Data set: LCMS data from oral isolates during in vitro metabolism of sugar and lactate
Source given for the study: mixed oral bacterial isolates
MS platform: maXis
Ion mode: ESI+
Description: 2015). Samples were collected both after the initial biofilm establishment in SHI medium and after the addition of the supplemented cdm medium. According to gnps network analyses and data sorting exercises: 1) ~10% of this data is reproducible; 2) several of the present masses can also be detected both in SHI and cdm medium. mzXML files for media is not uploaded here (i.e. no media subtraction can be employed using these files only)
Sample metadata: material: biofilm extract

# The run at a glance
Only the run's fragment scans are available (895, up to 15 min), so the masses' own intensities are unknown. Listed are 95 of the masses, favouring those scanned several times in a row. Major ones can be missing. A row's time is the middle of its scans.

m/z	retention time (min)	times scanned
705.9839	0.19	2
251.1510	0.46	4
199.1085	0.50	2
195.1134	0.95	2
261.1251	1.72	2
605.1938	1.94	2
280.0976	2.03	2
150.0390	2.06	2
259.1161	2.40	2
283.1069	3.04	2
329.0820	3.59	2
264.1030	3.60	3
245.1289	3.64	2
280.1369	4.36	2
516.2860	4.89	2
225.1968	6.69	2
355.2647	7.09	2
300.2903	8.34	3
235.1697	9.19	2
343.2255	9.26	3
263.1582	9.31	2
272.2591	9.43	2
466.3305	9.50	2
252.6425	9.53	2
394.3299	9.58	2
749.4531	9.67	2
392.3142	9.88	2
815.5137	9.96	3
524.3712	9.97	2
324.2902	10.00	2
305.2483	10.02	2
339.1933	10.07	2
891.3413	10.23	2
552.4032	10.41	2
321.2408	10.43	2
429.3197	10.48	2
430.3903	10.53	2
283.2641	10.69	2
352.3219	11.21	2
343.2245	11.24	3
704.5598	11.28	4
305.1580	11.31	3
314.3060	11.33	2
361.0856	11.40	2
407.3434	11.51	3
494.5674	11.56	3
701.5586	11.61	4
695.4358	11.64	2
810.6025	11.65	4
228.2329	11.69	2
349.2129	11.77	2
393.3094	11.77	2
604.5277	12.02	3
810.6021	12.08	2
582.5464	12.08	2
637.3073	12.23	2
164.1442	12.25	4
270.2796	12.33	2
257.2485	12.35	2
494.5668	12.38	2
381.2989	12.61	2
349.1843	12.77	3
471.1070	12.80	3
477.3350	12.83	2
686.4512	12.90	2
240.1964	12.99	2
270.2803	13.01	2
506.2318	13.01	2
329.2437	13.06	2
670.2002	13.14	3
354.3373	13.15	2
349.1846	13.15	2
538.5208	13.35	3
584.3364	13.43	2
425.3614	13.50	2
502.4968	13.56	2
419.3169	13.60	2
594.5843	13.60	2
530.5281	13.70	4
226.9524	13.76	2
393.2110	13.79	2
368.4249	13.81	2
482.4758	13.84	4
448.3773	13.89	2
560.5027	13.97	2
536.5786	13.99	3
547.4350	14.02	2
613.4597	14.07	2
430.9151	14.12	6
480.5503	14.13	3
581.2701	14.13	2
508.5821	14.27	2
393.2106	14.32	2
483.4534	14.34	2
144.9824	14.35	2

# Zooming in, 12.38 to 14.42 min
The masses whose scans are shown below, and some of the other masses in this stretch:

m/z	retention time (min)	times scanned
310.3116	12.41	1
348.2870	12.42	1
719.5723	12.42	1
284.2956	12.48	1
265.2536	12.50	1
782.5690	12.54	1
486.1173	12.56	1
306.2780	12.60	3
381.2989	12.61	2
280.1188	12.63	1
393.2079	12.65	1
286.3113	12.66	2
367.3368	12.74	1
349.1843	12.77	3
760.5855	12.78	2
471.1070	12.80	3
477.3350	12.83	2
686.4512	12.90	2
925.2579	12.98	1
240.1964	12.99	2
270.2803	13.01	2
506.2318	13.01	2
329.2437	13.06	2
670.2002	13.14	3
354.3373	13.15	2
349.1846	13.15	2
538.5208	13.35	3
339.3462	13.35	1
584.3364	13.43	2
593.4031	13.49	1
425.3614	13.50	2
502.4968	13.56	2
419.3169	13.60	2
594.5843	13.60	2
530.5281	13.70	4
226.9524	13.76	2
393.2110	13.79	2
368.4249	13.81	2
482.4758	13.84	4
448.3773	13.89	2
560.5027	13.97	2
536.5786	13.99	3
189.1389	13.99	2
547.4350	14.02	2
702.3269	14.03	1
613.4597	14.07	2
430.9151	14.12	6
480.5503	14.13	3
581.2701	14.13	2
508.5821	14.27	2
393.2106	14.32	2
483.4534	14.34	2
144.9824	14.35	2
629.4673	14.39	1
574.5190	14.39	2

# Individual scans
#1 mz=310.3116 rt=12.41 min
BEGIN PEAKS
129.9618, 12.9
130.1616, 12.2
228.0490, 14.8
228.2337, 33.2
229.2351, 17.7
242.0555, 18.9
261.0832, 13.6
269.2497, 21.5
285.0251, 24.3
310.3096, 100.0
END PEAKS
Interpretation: Ion formula probably C20H40NO+. This scan alone may not settle the call.

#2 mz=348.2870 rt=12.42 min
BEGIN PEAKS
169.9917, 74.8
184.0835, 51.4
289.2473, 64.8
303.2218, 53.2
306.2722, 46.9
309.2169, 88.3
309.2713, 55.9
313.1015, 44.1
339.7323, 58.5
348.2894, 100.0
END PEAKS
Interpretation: Ion formula probably C20H39NNaO2+. Another ion of the same compound would help confirm this. Some main peaks are unassigned, so the spectrum may be mixed.

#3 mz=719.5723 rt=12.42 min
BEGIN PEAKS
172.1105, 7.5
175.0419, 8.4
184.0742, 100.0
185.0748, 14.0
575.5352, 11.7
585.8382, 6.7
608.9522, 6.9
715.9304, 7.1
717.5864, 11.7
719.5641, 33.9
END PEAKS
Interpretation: A weak lead: SM 34:1;O3, C39H79N2O7P, [M+H]+. Confidence 0.58.
Annotated peaks: 172.1105 C12H14N+; 719.5641 C39H80N2O7P+ precursor

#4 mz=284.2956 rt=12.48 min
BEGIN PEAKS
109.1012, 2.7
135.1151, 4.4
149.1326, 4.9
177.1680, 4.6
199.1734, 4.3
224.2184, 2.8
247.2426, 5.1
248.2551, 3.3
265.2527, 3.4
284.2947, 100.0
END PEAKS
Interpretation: Ion formula probably C18H38NO+.

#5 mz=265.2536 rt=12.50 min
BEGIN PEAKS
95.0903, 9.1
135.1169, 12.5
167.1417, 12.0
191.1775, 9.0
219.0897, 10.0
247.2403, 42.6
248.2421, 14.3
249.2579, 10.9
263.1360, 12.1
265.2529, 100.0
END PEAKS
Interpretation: Composition C18H33O+; not identified further.

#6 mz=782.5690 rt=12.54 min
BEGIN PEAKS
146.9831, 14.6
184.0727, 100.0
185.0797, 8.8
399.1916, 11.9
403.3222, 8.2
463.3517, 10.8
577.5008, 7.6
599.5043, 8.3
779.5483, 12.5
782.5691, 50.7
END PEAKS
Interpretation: Likely the lipid PC 36:4 (C44H80NO8P, [M+H]+). Confidence 0.89.
Annotated peaks: 146.9831 C4H4O4P+; 184.0727 C5H15NO4P+; 185.0797 C9H13O4+; 403.3222 C26H43O3+; 463.3517 C25H52O5P+; 599.5043 C39H67O4+ loss of C5H14NO4P; 782.5691 C44H81NO8P+ precursor

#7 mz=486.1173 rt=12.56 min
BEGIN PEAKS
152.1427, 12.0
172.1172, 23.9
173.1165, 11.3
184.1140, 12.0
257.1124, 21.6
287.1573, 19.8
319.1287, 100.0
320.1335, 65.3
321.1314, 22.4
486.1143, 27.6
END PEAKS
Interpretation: No confident match or formula.

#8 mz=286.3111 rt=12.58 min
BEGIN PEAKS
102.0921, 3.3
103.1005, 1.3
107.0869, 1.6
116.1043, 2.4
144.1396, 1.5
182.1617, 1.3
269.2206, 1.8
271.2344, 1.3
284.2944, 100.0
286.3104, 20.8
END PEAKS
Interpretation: Composition C18H40NO+; not identified further.

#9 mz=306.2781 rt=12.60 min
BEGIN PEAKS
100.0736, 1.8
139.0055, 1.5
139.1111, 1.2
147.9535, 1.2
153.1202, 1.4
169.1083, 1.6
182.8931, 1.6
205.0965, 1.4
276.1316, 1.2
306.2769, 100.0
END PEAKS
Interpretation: Ion formula probably C18H37NNaO+. Another ion of the same compound would help confirm this.

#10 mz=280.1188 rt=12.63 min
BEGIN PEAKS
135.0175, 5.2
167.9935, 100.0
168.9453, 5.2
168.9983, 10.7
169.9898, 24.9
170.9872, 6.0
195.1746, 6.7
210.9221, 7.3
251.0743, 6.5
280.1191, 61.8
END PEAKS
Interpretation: C15H22NS2+; most likely C15H21NS2 as [M+H]+. No structure assigned. Confidence 0.70.
Structure candidates for C15H21NS2 [M+H]+, most likely first: CCCCCCC(C)Sc1nc2ccccc2s1 (in silico) (0.06); 2-octylsulfanyl-1,3-benzothiazole, CCCCCCCCSc1nc2ccccc2s1 (in silico) (0.06); 2-(2-ethylhexylsulfanyl)-1,3-benzothiazole, CCCCC(CC)CSc1nc2ccccc2s1 (0.04); none of these (0.84)
Annotated peaks: 167.9935 C7H6NS2+ loss of C8H16; 280.1191 C15H22NS2+ precursor

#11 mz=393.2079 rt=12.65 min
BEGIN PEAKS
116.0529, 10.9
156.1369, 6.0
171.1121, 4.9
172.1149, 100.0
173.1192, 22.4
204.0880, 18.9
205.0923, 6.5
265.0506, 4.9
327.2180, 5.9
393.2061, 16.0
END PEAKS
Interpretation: C18H37N2OS3+; most likely C18H36N2OS3 as [M+H]+. No structure assigned. Confidence 0.81.
Structure candidates for C18H36N2OS3 [M+H]+, most likely first: CCCCN(CCCC)C(=O)SSC(=S)N(CCCC)CCCC (in silico) (0.19); none of these (0.81)
Annotated peaks: 116.0529 C5H10NS+; 156.1369 C9H18NO+; 172.1149 C9H18NS+; 204.0880 C9H18NS2+ loss of C9H19NOS; 265.0506 C9H17N2OS3+ loss of C9H20; 393.2061 C18H37N2OS3+ precursor

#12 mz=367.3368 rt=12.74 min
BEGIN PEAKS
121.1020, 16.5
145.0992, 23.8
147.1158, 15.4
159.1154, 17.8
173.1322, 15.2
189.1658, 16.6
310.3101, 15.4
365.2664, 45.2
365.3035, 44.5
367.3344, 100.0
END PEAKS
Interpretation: Ion formula probably C27H43+. This scan alone may not settle the call.

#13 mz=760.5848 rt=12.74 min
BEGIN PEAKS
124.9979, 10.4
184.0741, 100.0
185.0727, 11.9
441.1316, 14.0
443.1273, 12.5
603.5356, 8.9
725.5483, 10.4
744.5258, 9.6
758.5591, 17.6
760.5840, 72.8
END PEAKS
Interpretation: Likely the lipid PC 34:1 (C42H82NO8P, [M+H]+). Confidence 0.75.
Annotated peaks: 124.9979 C2H6O4P+; 603.5356 C39H71O4+; 725.5483 C42H78O7P+ loss of H2O + NH3; 760.5840 C42H83NO8P+ precursor

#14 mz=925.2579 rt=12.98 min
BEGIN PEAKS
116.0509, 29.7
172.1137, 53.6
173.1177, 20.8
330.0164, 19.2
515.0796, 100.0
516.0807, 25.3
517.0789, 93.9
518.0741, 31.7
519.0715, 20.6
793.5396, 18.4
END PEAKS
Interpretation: Unknown.

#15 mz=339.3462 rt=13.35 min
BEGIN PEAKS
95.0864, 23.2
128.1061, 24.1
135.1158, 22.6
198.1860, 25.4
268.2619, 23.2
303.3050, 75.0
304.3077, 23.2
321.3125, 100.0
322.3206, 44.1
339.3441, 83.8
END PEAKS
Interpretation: A weak lead: FA 22:1 amide, C22H43NO, [M+H]+. The selected precursor is its M+1 isotope peak. Confidence 0.58.

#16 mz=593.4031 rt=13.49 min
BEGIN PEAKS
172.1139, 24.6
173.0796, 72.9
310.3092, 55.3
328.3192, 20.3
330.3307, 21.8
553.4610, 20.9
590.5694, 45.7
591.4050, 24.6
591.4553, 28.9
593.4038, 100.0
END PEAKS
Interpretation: Unassigned.

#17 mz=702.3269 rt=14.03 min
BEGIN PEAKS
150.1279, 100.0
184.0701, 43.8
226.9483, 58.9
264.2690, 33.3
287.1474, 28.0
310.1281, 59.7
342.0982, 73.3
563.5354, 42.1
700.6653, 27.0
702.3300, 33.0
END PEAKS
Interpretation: Small ions: 150.1279 C10H16N+.

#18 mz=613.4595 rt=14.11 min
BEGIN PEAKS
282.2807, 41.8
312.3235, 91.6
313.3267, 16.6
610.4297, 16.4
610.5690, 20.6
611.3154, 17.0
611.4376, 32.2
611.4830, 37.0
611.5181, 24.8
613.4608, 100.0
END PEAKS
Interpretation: Not annotated.

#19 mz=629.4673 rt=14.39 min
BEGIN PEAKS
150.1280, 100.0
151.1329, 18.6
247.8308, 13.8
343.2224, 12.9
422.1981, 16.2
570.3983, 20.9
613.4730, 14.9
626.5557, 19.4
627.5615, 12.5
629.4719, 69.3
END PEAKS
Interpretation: Small ions: 150.1280 C10H16N+.

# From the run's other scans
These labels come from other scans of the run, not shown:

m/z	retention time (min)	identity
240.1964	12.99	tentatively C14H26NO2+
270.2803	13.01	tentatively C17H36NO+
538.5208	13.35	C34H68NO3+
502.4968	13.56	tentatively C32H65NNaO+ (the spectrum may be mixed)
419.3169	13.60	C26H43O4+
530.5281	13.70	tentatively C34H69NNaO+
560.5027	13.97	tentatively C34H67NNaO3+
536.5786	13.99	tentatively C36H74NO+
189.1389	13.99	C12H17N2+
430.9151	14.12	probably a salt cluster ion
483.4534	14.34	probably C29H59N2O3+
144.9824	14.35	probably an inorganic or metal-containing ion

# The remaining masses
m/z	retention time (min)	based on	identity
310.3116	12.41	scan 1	tentatively C20H40NO+
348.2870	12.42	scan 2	tentatively C20H39NNaO2+ (the spectrum may be mixed)
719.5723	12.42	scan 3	tentatively SM 34:1;O3, C39H79N2O7P [M+H]+
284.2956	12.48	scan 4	tentatively C18H38NO+
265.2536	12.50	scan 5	probably C18H33O+
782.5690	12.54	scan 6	likely PC 36:4, C44H80NO8P [M+H]+
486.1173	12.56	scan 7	unassigned
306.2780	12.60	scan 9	tentatively C18H37NNaO+
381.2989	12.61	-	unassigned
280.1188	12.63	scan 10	probably C15H21NS2 [M+H]+
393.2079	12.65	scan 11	probably C18H36N2OS3 [M+H]+
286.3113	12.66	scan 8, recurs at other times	probably C18H40NO+ (perhaps background, or a peak's tail)
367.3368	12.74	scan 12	tentatively C27H43+
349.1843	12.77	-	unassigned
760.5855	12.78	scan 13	likely PC 34:1, C42H82NO8P [M+H]+
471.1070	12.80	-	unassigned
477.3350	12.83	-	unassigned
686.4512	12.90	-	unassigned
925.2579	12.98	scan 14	unassigned
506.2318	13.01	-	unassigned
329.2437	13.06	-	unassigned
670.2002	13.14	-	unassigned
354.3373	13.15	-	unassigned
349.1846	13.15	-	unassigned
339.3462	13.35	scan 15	perhaps an isotope peak of C22H44NO+
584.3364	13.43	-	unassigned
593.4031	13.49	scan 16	unassigned
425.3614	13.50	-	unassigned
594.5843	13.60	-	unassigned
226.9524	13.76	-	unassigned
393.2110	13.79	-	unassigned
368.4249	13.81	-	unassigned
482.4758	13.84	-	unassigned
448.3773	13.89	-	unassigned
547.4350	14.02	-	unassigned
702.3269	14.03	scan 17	unassigned
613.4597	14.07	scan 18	unassigned
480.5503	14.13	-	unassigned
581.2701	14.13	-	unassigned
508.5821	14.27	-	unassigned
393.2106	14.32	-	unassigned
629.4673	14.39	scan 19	unassigned
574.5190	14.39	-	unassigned